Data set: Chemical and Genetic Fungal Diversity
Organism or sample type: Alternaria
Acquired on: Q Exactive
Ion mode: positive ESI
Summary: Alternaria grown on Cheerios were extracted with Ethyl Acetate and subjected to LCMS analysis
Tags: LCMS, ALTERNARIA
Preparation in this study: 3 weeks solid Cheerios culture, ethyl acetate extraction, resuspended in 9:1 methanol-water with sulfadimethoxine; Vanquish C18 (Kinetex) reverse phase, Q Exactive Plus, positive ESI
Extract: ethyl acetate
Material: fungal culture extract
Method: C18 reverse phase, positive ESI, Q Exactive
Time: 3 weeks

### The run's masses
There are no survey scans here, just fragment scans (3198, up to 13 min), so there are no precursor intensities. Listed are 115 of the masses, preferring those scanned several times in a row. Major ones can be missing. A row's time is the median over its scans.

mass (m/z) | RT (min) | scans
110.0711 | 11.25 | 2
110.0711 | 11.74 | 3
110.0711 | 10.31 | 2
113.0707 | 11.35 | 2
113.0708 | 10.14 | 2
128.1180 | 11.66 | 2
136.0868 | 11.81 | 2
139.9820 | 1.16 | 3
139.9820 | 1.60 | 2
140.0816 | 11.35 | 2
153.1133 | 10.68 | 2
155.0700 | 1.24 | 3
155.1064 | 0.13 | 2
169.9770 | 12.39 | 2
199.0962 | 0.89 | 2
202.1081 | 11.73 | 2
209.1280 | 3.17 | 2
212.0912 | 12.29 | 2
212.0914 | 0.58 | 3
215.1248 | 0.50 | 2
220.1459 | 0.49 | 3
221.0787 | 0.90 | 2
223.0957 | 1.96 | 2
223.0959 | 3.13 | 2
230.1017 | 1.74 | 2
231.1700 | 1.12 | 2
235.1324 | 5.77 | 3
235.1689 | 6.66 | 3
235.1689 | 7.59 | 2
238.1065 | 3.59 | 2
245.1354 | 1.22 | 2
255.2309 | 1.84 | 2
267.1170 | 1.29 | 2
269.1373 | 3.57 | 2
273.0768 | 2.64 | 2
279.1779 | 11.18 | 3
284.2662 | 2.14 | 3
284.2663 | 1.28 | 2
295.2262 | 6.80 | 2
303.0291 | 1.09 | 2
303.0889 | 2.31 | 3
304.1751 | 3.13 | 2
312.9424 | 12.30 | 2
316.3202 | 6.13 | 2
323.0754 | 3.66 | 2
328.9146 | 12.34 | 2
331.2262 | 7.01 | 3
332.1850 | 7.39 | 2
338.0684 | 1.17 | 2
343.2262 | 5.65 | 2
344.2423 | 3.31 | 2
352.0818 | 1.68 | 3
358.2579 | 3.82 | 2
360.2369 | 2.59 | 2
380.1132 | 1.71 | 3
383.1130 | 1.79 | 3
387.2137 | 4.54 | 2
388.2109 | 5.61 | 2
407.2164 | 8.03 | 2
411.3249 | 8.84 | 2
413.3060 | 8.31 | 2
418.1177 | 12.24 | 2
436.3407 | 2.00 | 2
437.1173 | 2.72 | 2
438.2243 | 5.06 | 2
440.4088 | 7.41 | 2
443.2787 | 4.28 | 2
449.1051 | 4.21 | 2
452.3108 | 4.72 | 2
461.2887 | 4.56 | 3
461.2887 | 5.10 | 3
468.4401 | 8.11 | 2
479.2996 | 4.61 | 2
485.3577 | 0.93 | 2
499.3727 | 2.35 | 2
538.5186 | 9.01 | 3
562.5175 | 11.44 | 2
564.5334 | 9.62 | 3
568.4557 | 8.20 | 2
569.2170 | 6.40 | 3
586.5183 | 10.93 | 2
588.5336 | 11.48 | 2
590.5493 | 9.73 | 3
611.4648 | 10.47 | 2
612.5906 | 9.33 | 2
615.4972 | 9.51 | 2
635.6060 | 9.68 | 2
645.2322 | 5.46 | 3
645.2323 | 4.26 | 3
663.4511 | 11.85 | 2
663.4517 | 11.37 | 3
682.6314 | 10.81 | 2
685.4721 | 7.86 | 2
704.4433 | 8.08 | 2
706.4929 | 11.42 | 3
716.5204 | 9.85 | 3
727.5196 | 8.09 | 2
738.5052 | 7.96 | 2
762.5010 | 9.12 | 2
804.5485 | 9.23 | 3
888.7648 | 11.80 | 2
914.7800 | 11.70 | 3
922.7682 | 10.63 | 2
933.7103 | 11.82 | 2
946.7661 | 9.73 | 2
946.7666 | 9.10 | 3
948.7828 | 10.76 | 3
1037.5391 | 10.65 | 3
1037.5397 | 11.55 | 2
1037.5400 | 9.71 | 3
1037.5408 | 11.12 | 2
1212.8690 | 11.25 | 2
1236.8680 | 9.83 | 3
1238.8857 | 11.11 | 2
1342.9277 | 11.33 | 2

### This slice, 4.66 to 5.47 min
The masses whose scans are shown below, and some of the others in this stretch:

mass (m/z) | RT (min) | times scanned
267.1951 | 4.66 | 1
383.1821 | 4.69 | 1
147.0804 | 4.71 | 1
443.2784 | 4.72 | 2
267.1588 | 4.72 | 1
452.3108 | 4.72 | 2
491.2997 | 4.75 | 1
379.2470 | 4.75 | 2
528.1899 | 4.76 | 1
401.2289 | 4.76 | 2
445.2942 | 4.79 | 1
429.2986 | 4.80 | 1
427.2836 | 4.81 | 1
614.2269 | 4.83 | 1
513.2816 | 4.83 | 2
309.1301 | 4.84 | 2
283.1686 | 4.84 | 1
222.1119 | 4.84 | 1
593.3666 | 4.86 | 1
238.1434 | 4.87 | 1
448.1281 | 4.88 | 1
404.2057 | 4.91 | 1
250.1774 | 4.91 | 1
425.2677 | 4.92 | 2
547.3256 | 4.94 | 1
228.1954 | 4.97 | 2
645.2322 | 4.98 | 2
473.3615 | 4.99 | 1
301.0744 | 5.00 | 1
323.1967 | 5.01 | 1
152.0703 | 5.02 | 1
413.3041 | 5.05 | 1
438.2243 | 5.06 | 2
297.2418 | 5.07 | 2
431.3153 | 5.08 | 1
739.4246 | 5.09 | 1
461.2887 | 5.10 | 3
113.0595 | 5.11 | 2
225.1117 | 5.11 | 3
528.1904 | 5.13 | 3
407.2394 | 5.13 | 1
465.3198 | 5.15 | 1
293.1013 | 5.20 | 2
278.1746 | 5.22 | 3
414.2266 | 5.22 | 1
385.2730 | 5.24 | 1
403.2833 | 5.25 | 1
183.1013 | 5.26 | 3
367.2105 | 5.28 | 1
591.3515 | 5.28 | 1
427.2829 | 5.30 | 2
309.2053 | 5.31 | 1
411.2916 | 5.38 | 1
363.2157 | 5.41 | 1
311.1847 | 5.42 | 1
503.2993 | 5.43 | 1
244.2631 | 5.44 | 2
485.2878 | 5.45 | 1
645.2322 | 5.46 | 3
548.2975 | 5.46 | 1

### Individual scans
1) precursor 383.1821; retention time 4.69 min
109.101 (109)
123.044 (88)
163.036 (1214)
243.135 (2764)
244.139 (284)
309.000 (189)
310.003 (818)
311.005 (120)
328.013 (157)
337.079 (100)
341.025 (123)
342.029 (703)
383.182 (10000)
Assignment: C21H28NaO5+; most likely C21H28O5 as [M+Na]+. No structure assigned. (p = 0.99).
Peak formulas, by exact mass: 163.036 = C7H8NaO3+; 243.135 = C14H20NaO2+ loss of C7H8O3; 383.182 = C21H28NaO5+ (precursor)

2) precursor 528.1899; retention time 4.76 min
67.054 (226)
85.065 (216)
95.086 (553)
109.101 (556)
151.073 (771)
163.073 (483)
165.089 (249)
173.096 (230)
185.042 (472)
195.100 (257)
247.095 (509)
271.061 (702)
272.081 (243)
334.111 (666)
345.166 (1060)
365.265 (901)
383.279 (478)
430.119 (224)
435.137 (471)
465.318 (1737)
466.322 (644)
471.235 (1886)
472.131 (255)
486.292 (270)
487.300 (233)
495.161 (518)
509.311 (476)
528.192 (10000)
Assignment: By mass alone: 109.101 C8H13+, 95.086 C7H11+, 85.065 C5H9O+, 67.054 C5H7+.

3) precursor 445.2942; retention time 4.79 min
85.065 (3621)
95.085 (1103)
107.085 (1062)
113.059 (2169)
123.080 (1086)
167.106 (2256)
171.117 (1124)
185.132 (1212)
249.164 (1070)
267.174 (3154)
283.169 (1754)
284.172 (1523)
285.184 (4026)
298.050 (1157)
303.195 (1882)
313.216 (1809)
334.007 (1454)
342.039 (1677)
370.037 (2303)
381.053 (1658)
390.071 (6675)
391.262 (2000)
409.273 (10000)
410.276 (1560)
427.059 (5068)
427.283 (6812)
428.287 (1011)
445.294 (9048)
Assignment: C27H41O5+; most likely C27H40O5 as [M+H]+. No structure assigned. (p = 0.76).
Peak formulas, by exact mass: 85.065 = C5H9O+; 95.085 = C7H11+; 107.085 = C8H11+; 113.059 = C6H9O2+; 123.080 = C8H11O+; 167.106 = C10H15O2+; 171.117 = C13H15+; 185.132 = C14H17+; 267.174 = C19H23O+ loss of C8H18O4; 283.169 = C19H23O2+ loss of C8H18O3; 285.184 = C19H25O2+ loss of C8H16O3; 303.195 = C19H27O3+ loss of C8H14O2; 313.216 = C21H29O2+ loss of C6H12O3; 391.262 = C27H35O2+ loss of 3 H2O; 409.273 = C27H37O3+ loss of 2 H2O; 427.283 = C27H39O4+ loss of H2O; 445.294 = C27H41O5+ (precursor)

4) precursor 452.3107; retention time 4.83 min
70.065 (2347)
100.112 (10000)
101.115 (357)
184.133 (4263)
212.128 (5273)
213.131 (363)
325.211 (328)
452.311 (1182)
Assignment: C24H42N3O5+; most likely C24H41N3O5 as [M+H]+. No structure assigned. (p = 0.81). Likely class: Peptidomimetics.
Peak formulas, by exact mass: 70.065 = C4H8N+; 100.112 = C6H14N+; 184.133 = C10H18NO2+; 212.128 = C11H18NO3+; 452.311 = C24H42N3O5+ (precursor)

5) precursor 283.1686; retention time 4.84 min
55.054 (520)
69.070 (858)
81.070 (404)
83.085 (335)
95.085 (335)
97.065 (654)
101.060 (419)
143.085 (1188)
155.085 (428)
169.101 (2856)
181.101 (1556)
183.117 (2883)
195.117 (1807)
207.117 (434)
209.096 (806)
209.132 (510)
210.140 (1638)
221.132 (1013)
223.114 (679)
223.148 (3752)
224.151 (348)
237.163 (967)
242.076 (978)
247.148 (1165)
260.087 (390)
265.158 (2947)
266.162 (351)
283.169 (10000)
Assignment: The ion is C19H23O2+. (p = 0.99).
Peak formulas, by exact mass: 55.054 = C4H7+; 69.070 = C5H9+; 81.070 = C6H9+; 83.085 = C6H11+; 95.085 = C7H11+ loss of C12H12O2; 97.065 = C6H9O+ loss of C13H14O; 101.060 = C5H9O2+ loss of C14H14; 143.085 = C11H11+ loss of C8H12O2; 155.085 = C12H11+ loss of C7H12O2; 169.101 = C13H13+ loss of C6H10O2; 181.101 = C14H13+ loss of C5H10O2; 183.117 = C14H15+ loss of C5H8O2; 195.117 = C15H15+ loss of C4H8O2; 207.117 = C16H15+ loss of C3H8O2; 209.096 = C15H13O+ loss of C4H10O; 209.132 = C16H17+ loss of C3H6O2; 210.140 = C16H18+•; 221.132 = C17H17+ loss of C2H6O2; 223.148 = C17H19+ loss of C2H4O2; 237.163 = C18H21+ loss of CH2O2; 247.148 = C19H19+ loss of 2 H2O; 265.158 = C19H21O+ loss of H2O; 283.169 = C19H23O2+ (precursor)

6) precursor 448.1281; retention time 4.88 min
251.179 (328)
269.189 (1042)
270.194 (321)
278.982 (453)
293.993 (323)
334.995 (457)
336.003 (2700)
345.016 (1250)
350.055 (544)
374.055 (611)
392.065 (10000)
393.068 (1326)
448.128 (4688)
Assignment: Reads as metal adduct ion. (p = 0.50)

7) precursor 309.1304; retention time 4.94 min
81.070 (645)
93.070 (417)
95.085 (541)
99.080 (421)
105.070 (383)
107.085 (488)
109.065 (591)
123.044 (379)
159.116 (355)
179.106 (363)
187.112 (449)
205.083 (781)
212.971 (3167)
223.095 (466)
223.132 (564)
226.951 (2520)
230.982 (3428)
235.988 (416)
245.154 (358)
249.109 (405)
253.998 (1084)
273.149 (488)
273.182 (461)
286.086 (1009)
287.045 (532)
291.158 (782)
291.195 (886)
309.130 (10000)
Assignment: Best ion formula, uncertain: C14H22NaO6+. A better scan would help confirm this.

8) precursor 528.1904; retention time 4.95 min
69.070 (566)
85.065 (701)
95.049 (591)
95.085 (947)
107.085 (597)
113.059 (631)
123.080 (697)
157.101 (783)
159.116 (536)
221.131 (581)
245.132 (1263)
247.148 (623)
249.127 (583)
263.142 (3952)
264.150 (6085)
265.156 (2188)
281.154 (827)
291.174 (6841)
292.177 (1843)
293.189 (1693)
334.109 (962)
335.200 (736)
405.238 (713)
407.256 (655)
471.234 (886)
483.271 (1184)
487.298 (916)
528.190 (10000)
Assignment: Best ion formula, uncertain: C29H24FN7NaO+.

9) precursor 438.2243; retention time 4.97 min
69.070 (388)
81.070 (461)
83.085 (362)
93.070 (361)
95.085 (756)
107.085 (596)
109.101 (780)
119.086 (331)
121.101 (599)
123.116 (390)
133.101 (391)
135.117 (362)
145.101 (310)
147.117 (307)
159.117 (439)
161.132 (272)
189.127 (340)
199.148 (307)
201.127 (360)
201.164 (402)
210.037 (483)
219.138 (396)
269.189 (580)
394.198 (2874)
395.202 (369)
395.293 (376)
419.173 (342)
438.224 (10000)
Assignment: C24H33NNaO5+; most likely C24H33NO5 as [M+Na]+. No structure assigned. A better scan would help confirm this. (p = 0.85).
Peak formulas, by exact mass: 69.070 = C5H9+; 81.070 = C6H9+; 83.085 = C6H11+; 93.070 = C7H9+; 95.085 = C7H11+; 107.085 = C8H11+; 109.101 = C8H13+; 119.086 = C9H11+; 123.116 = C9H15+; 133.101 = C10H13+; 135.117 = C10H15+; 145.101 = C11H13+; 147.117 = C11H15+; 159.117 = C12H15+; 161.132 = C12H17+; 189.127 = C13H17O+; 199.148 = C15H19+; 201.127 = C14H17O+; 201.164 = C15H21+; 210.037 = C7H9NNaO5+; 219.138 = C14H19O2+; 269.189 = C19H25O+ loss of C5H8NNaO4; 394.198 = C22H29NNaO4+ loss of C2H4O; 438.224 = C24H33NNaO5+ (precursor)

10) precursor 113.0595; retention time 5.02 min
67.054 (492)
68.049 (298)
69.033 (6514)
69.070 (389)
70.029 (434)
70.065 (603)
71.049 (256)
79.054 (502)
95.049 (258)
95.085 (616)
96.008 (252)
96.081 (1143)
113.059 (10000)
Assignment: Tentatively (Hydroxyethyl)methacrylate, C=C(C)C(=O)OCCO (C6H10O3, [M+H-H2O]+). (p = 0.67).
Peak formulas, by exact mass: 67.054 = C5H7+ loss of CH2O2; 69.033 = C4H5O+ loss of C2H4O; 69.070 = C5H9+ loss of CO2; 113.059 = C6H9O2+ (precursor)
Possible structures for C6H10O3 [M+H-H2O]+ (probability): (Hydroxyethyl)methacrylate, C=C(C)C(=O)OCCO (0.67); not listed (0.33)

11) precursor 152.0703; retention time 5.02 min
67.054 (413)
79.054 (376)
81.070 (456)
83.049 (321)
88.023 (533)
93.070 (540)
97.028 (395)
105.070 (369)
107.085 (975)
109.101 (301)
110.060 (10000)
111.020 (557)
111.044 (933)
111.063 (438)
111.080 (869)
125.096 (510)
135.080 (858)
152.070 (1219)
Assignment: C8H10NO2+; most likely C8H9NO2 as [M+H]+. No structure assigned. (p = 0.90).
Peak formulas, by exact mass: 67.054 = C5H7+ loss of C3H3NO2; 81.070 = C6H9+ loss of C2HNO2; 93.070 = C7H9+ loss of CHNO2; 110.060 = C6H8NO+ loss of C2H2O; 111.044 = C6H7O2+ loss of C2H3N; 152.070 = C8H10NO2+ (precursor)
Possible structures for C8H9NO2 [M+H]+ (probability): Acetaminophen, CC(=O)Nc1ccc(O)cc1 (0.26); N-[(E)-2-(furan-3-yl)ethenyl]acetamide, CC(=O)NC=Cc1ccoc1 (0.18); 3-Acetamidophenol, CC(=O)Nc1cccc(O)c1 (0.08); not listed (0.48)

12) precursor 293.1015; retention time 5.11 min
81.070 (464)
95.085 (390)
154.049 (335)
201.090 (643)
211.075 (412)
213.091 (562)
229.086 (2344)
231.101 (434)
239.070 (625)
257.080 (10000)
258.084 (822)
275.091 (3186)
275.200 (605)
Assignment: [M+H]+ of C15H16O6. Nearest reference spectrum Altenuene, COc1cc(O)c2c(c1)C1=CC(O)C(O)CC1(C)OC2=O; the fit is partial, so an isomer is as likely. (Organoheterocyclic compounds / Benzopyrans).
Peak formulas, by exact mass: 201.090 = C13H13O2+ loss of C2H4O4; 211.075 = C14H11O2+; 213.091 = C14H13O2+ loss of CH4O4; 229.086 = C14H13O3+ loss of CH2O2 + H2O; 231.101 = C14H15O3+ loss of CH2O3; 239.070 = C15H11O3+ loss of 3 H2O; 257.080 = C15H13O4+ loss of 2 H2O; 275.091 = C15H15O5+ loss of H2O

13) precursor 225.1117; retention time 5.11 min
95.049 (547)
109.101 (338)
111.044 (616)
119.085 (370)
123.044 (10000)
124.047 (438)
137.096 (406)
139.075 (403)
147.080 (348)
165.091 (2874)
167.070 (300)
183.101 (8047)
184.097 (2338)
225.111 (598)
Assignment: C12H17O4+; most likely C12H16O4 as [M+H]+. No structure assigned. (p = 0.96).
Peak formulas, by exact mass: 95.049 = C6H7O+ loss of C6H10O3; 111.044 = C6H7O2+ loss of C6H10O2; 123.044 = C7H7O2+ loss of C5H10O2; 137.096 = C9H13O+ loss of C3H4O3; 139.075 = C8H11O2+ loss of C4H6O2; 165.091 = C10H13O2+ loss of C2H4O2; 183.101 = C10H15O3+ loss of C2H2O; 225.111 = C12H17O4+ (precursor)

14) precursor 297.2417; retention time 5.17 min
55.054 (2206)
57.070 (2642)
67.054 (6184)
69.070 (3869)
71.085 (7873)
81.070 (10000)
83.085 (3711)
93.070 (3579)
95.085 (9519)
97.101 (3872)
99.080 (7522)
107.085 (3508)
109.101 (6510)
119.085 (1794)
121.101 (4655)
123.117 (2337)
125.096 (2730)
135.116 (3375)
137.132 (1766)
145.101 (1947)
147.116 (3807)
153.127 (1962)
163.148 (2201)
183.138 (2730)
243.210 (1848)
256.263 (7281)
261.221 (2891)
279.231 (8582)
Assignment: The ion is C18H33O3+. (p = 1.00).
Peak formulas, by exact mass: 55.054 = C4H7+; 57.070 = C4H9+; 67.054 = C5H7+; 69.070 = C5H9+; 71.085 = C5H11+; 81.070 = C6H9+; 83.085 = C6H11+; 93.070 = C7H9+; 95.085 = C7H11+; 97.101 = C7H13+; 99.080 = C6H11O+ loss of C12H22O2; 107.085 = C8H11+ loss of C10H22O3; 109.101 = C8H13+ loss of C10H20O3; 119.085 = C9H11+; 123.117 = C9H15+ loss of C9H18O3; 125.096 = C8H13O+ loss of C10H20O2; 135.116 = C10H15+ loss of C8H18O3; 137.132 = C10H17+ loss of C8H16O3; 145.101 = C11H13+; 147.116 = C11H15+; 153.127 = C10H17O+ loss of C8H16O2; 163.148 = C12H19+ loss of C6H14O3; 183.138 = C11H19O2+ loss of C7H14O; 243.210 = C18H27+ loss of 3 H2O; 261.221 = C18H29O+ loss of 2 H2O; 279.231 = C18H31O2+ loss of H2O

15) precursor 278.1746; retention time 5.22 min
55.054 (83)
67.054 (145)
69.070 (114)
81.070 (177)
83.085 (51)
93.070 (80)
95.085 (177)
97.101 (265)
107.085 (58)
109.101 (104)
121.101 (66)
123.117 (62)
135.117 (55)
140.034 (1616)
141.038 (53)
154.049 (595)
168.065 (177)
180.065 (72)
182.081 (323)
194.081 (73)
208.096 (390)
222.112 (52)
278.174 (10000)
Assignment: The ion is C16H24NO3+. (p = 1.00).
Peak formulas, by exact mass: 55.054 = C4H7+; 67.054 = C5H7+; 69.070 = C5H9+; 81.070 = C6H9+ loss of C10H15NO3; 93.070 = C7H9+ loss of C9H15NO3; 95.085 = C7H11+ loss of C9H13NO3; 97.101 = C7H13+ loss of C9H11NO3; 109.101 = C8H13+ loss of C8H11NO3; 140.034 = C6H6NO3+ loss of C10H18; 154.049 = C7H8NO3+ loss of C9H16; 168.065 = C8H10NO3+ loss of C8H14; 180.065 = C9H10NO3+ loss of C7H14; 182.081 = C9H12NO3+ loss of C7H12; 194.081 = C10H12NO3+ loss of C6H12; 208.096 = C11H14NO3+ loss of C5H10; 278.174 = C16H24NO3+ (precursor)

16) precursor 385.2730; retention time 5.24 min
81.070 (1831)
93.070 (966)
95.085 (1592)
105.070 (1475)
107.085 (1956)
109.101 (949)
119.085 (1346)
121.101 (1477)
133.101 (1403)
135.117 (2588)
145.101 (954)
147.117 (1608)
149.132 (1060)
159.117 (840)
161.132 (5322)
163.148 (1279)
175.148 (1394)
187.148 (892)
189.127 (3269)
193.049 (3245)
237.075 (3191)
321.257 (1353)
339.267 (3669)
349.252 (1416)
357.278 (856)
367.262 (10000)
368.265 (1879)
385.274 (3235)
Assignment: The ion is C25H37O3+. (p = 1.00). Likely class: Steroids and steroid derivatives.
Peak formulas, by exact mass: 81.070 = C6H9+; 93.070 = C7H9+; 95.085 = C7H11+; 105.070 = C8H9+; 107.085 = C8H11+; 109.101 = C8H13+; 119.085 = C9H11+; 133.101 = C10H13+; 135.117 = C10H15+; 145.101 = C11H13+; 147.117 = C11H15+; 149.132 = C11H17+; 159.117 = C12H15+; 161.132 = C12H17+; 163.148 = C12H19+; 175.148 = C13H19+; 187.148 = C14H19+ loss of C11H18O3; 189.127 = C13H17O+ loss of C12H20O2; 321.257 = C24H33+ loss of CH2O2 + H2O; 339.267 = C24H35O+ loss of CH2O2; 349.252 = C25H33O+ loss of 2 H2O; 357.278 = C24H37O2+ loss of CO; 367.262 = C25H35O2+ loss of H2O; 385.274 = C25H37O3+ (precursor)

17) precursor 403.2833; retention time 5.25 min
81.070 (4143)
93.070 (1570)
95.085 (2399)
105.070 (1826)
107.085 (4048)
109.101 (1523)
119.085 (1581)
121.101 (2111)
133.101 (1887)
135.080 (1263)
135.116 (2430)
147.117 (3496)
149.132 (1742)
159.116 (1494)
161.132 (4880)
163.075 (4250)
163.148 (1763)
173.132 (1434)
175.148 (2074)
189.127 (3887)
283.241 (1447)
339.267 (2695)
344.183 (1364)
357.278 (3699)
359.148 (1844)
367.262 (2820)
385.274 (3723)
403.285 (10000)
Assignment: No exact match. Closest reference: Platanic acid, CC(=O)C1CCC2(C(=O)O)CCC3(C)C(CCC4C5(C)CCC(O)C(C)(C)C5CCC43C)C12 ([M+H]+ 459.3469), shifted by -56.0626 (-C4H8). That gives C25H38O4 ([M+H]+). The scaffold is a hypothesis.
Peak formulas, by exact mass: 81.070 = C6H9+; 93.070 = C7H9+; 95.085 = C7H11+; 105.070 = C8H9+; 107.085 = C8H11+; 109.101 = C8H13+; 119.085 = C9H11+; 133.101 = C10H13+; 135.080 = C9H11O+; 135.116 = C10H15+; 147.117 = C11H15+; 149.132 = C11H17+; 159.116 = C12H15+; 161.132 = C12H17+; 163.075 = C10H11O2+; 163.148 = C12H19+; 173.132 = C13H17+; 175.148 = C13H19+; 339.267 = C24H35O+ loss of CH2O2 + H2O; 357.278 = C24H37O2+ loss of CH2O2; 367.262 = C25H35O2+ loss of 2 H2O; 385.274 = C25H37O3+ loss of H2O; 403.285 = C25H39O4+ (precursor)

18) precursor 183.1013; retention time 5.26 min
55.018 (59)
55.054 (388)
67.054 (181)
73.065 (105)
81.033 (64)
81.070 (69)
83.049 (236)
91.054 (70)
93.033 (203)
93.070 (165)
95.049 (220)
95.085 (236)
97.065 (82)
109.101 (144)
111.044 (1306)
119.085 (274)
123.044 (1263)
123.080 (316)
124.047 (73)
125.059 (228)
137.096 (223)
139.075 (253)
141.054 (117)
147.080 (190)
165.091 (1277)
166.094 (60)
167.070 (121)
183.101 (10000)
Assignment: The ion is C10H15O3+. (p = 1.00).
Peak formulas, by exact mass: 55.018 = C3H3O+ loss of C7H12O2; 55.054 = C4H7+ loss of C6H8O3; 67.054 = C5H7+ loss of C5H8O3; 73.065 = C4H9O+ loss of C6H6O2; 81.033 = C5H5O+ loss of C5H10O2; 81.070 = C6H9+ loss of C4H6O3; 83.049 = C5H7O+ loss of C5H8O2; 91.054 = C7H7+ loss of C3H8O3; 93.033 = C6H5O+ loss of C4H10O2; 93.070 = C7H9+ loss of C3H6O3; 95.049 = C6H7O+ loss of C4H8O2; 95.085 = C7H11+ loss of C3H4O3; 97.065 = C6H9O+ loss of C4H6O2; 109.101 = C8H13+ loss of C2H2O3; 111.044 = C6H7O2+ loss of C4H8O; 119.085 = C9H11+ loss of CH2O2 + H2O; 123.044 = C7H7O2+ loss of C3H8O; 123.080 = C8H11O+ loss of C2H4O2; 125.059 = C7H9O2+ loss of C3H6O; 137.096 = C9H13O+ loss of CH2O2; 139.075 = C8H11O2+ loss of C2H4O; 141.054 = C7H9O3+ loss of C3H6; 147.080 = C10H11O+ loss of 2 H2O; 165.091 = C10H13O2+ loss of H2O; 167.070 = C9H11O3+ loss of CH4; 183.101 = C10H15O3+ (precursor)

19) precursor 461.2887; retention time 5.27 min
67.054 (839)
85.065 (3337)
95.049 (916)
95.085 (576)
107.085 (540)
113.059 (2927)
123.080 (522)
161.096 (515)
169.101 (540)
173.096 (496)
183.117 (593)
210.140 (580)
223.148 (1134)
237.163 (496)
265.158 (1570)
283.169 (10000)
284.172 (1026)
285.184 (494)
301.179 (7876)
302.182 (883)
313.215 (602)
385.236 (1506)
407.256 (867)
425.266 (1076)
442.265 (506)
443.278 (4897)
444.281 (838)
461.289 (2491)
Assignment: The ion is C27H41O6+. (p = 1.00).
Peak formulas, by exact mass: 67.054 = C5H7+; 85.065 = C5H9O+; 95.049 = C6H7O+; 95.085 = C7H11+; 107.085 = C8H11+; 113.059 = C6H9O2+; 123.080 = C8H11O+; 161.096 = C11H13O+; 169.101 = C13H13+; 173.096 = C12H13O+; 183.117 = C14H15+; 223.148 = C17H19+; 237.163 = C18H21+; 283.169 = C19H23O2+ loss of C8H18O4; 285.184 = C19H25O2+ loss of C8H16O4; 301.179 = C19H25O3+ loss of C8H16O3; 313.215 = C21H29O2+ loss of C6H12O4; 385.236 = C24H33O4+ loss of C3H8O2; 407.256 = C27H35O3+ loss of 3 H2O; 425.266 = C27H37O4+ loss of 2 H2O; 443.278 = C27H39O5+ loss of H2O; 461.289 = C27H41O6+ (precursor)

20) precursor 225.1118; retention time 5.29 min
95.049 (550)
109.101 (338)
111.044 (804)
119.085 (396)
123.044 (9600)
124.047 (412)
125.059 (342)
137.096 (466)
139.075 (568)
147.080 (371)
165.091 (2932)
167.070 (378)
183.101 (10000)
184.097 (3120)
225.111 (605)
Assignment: C12H17O4+; most likely C12H16O4 as [M+H]+. No structure assigned. (p = 0.96).
Peak formulas, by exact mass: 95.049 = C6H7O+ loss of C6H10O3; 111.044 = C6H7O2+ loss of C6H10O2; 123.044 = C7H7O2+ loss of C5H10O2; 137.096 = C9H13O+ loss of C3H4O3; 139.075 = C8H11O2+ loss of C4H6O2; 165.091 = C10H13O2+ loss of C2H4O2; 183.101 = C10H15O3+ loss of C2H2O; 225.111 = C12H17O4+ (precursor)

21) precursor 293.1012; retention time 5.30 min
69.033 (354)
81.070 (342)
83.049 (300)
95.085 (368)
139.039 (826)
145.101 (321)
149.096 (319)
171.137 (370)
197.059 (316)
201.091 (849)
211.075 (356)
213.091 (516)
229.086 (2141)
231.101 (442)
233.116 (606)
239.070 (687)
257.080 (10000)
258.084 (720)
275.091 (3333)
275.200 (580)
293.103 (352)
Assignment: Level 3: C15H16O6 | [M+H]+ | Altenuene or isomer | COc1cc(O)c2c(c1)C1=CC(O)C(O)CC1(C)OC2=O. (Organoheterocyclic compounds / Benzopyrans).
Peak formulas, by exact mass: 69.033 = C4H5O+; 197.059 = C13H9O2+; 201.091 = C13H13O2+ loss of C2H4O4; 211.075 = C14H11O2+; 213.091 = C14H13O2+ loss of CH4O4; 229.086 = C14H13O3+ loss of CH2O2 + H2O; 231.101 = C14H15O3+ loss of CH2O3; 239.070 = C15H11O3+ loss of 3 H2O; 257.080 = C15H13O4+ loss of 2 H2O; 275.091 = C15H15O5+ loss of H2O; 293.103 = C15H17O6+ (precursor)

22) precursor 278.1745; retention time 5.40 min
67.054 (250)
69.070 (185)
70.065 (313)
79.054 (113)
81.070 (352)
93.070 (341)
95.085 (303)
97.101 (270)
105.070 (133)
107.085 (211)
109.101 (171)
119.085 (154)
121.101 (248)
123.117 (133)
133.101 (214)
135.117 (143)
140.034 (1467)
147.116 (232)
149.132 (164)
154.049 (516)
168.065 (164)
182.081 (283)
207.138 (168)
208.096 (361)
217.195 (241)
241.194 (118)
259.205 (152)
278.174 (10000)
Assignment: C16H24NO3+; most likely C16H23NO3 as [M+H]+. No structure assigned. (p = 0.94).
Peak formulas, by exact mass: 67.054 = C5H7+; 69.070 = C5H9+; 70.065 = C4H8N+; 79.054 = C6H7+ loss of C10H17NO3; 81.070 = C6H9+ loss of C10H15NO3; 93.070 = C7H9+ loss of C9H15NO3; 95.085 = C7H11+ loss of C9H13NO3; 97.101 = C7H13+ loss of C9H11NO3; 105.070 = C8H9+ loss of C8H15NO3; 107.085 = C8H11+ loss of C8H13NO3; 109.101 = C8H13+ loss of C8H11NO3; 119.085 = C9H11+ loss of C7H13NO3; 123.117 = C9H15+ loss of C7H9NO3; 133.101 = C10H13+ loss of C6H11NO3; 135.117 = C10H15+ loss of C6H9NO3; 140.034 = C6H6NO3+ loss of C10H18; 147.116 = C11H15+ loss of C5H9NO3; 149.132 = C11H17+ loss of C5H7NO3; 154.049 = C7H8NO3+ loss of C9H16; 168.065 = C8H10NO3+ loss of C8H14; 182.081 = C9H12NO3+ loss of C7H12; 207.138 = C13H19O2+ loss of C3H5NO; 208.096 = C11H14NO3+ loss of C5H10; 278.174 = C16H24NO3+ (precursor)
Possible structures for C16H23NO3 [M+H]+ (probability): Cordypyridone B, C=CC1(C)CC(C)CC(C)C1c1c(O)ccn(O)c1=O (0.17); CC1CC(C)C2c3c(ccn(O)c3=O)OC(C)C2(C)C1 (0.08); Asperpyridone A, COn1ccc2c(c1=O)C1C(C)CC(C)CC1C(C)O2 (0.04); Hypocrellutin A, CC1CC(C)C2c3c(ccn(O)c3=O)OC(C)(C1)C2C (0.04); Methyl pyridoxatin, C=CC1CC(C)CC(C)C1c1c(O)ccn(OC)c1=O (0.03); not listed (0.64)

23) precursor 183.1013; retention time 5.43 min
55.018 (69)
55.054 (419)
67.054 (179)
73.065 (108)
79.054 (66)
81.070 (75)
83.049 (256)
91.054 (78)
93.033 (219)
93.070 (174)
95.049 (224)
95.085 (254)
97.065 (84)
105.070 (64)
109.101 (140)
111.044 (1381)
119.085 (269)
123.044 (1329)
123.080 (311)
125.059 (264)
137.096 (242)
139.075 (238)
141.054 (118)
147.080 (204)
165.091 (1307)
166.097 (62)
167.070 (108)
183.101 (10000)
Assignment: C10H15O3+; most likely C10H14O3 as [M+H]+. No structure assigned. (p = 0.97).
Peak formulas, by exact mass: 55.018 = C3H3O+ loss of C7H12O2; 55.054 = C4H7+ loss of C6H8O3; 67.054 = C5H7+ loss of C5H8O3; 73.065 = C4H9O+ loss of C6H6O2; 79.054 = C6H7+ loss of C4H8O3; 81.070 = C6H9+ loss of C4H6O3; 83.049 = C5H7O+ loss of C5H8O2; 91.054 = C7H7+ loss of C3H8O3; 93.033 = C6H5O+ loss of C4H10O2; 93.070 = C7H9+ loss of C3H6O3; 95.049 = C6H7O+ loss of C4H8O2; 95.085 = C7H11+ loss of C3H4O3; 97.065 = C6H9O+ loss of C4H6O2; 105.070 = C8H9+ loss of C2H6O3; 109.101 = C8H13+ loss of C2H2O3; 111.044 = C6H7O2+ loss of C4H8O; 119.085 = C9H11+ loss of CH2O2 + H2O; 123.044 = C7H7O2+ loss of C3H8O; 123.080 = C8H11O+ loss of C2H4O2; 125.059 = C7H9O2+ loss of C3H6O; 137.096 = C9H13O+ loss of CH2O2; 139.075 = C8H11O2+ loss of C2H4O; 141.054 = C7H9O3+ loss of C3H6; 147.080 = C10H11O+ loss of 2 H2O; 165.091 = C10H13O2+ loss of H2O; 167.070 = C9H11O3+ loss of CH4; 183.101 = C10H15O3+ (precursor)

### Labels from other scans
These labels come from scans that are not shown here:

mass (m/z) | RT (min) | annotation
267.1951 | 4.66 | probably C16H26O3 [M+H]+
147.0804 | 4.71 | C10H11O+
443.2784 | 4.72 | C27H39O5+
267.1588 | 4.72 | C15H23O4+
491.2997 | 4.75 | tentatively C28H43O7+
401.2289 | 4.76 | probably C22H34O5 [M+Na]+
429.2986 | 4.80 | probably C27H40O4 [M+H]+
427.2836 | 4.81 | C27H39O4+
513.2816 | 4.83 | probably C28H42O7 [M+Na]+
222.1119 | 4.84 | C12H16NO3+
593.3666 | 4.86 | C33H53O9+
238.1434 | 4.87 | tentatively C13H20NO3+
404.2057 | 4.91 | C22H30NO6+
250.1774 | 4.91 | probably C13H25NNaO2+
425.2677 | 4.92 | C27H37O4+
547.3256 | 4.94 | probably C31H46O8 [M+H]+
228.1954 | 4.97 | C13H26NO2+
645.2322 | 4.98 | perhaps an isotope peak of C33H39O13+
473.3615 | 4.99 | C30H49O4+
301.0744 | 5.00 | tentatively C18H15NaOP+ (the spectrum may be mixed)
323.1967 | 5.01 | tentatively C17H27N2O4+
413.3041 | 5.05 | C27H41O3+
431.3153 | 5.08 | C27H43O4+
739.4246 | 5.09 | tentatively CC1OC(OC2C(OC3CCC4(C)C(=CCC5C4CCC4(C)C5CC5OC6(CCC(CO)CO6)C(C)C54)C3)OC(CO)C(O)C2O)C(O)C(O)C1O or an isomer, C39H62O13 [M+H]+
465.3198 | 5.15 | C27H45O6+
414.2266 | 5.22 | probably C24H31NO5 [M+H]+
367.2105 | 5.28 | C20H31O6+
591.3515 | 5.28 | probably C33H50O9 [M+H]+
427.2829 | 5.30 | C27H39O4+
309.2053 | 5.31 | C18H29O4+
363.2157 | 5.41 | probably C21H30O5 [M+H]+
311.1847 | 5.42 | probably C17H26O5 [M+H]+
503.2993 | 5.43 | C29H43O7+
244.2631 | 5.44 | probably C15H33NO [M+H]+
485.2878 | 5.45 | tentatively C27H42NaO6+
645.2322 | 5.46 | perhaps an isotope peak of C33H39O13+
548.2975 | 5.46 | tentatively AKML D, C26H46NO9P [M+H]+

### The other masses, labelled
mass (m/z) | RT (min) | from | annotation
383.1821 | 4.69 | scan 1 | probably C21H28O5 [M+Na]+
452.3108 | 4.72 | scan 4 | probably C24H41N3O5 [M+H]+
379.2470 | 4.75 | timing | probably [M+H]+ of the molecule that gives 401.2289 (C22H34O5)
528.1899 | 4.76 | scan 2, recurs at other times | unknown (perhaps background, or a peak's tail)
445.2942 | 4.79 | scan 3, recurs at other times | probably C27H40O5 [M+H]+ (perhaps background, or a peak's tail)
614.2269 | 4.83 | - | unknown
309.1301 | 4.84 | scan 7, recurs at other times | tentatively C14H22NaO6+ (perhaps background, or a peak's tail)
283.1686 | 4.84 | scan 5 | C19H23O2+
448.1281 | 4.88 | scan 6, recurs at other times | probably a metal adduct ion (perhaps background, or a peak's tail)
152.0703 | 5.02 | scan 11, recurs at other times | probably C8H9NO2 [M+H]+ (perhaps background, or a peak's tail)
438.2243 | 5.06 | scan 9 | probably C24H33NO5 [M+Na]+
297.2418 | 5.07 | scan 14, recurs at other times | C18H33O3+ (perhaps background, or a peak's tail)
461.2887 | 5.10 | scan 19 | C27H41O6+
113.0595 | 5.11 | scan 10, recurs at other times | tentatively (Hydroxyethyl)methacrylate, C6H10O3 [M+H-H2O]+, usually a lab contaminant (perhaps background, or a peak's tail)
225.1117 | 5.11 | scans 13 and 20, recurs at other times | probably C12H16O4 [M+H]+ (perhaps background, or a peak's tail)
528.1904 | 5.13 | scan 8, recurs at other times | tentatively C29H24FN7NaO+ (perhaps background, or a peak's tail)
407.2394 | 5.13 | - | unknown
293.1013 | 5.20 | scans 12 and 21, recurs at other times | tentatively Altenuene or an isomer, C15H16O6 [M+H]+ (perhaps background, or a peak's tail)
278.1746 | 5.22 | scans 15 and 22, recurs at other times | probably C16H23NO3 [M+H]+ (perhaps background, or a peak's tail)
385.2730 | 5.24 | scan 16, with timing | probably [M+H-H2O]+ of the molecule that gives 403.2833 (C25H38O4)
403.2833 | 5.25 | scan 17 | probably C25H38O4 [M+H]+
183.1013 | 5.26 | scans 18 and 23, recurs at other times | probably C10H14O3 [M+H]+ (perhaps background, or a peak's tail)
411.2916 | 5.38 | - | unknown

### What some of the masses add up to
- At 4.76 min, 2 masses probably come from one molecule, C22H34O5: 401.2289 [M+Na]+ and 379.2470 [M+H]+.
- At 5.25 min, 2 masses probably come from one molecule, C25H38O4: 403.2833 [M+H]+ and 385.2730 [M+H-H2O]+.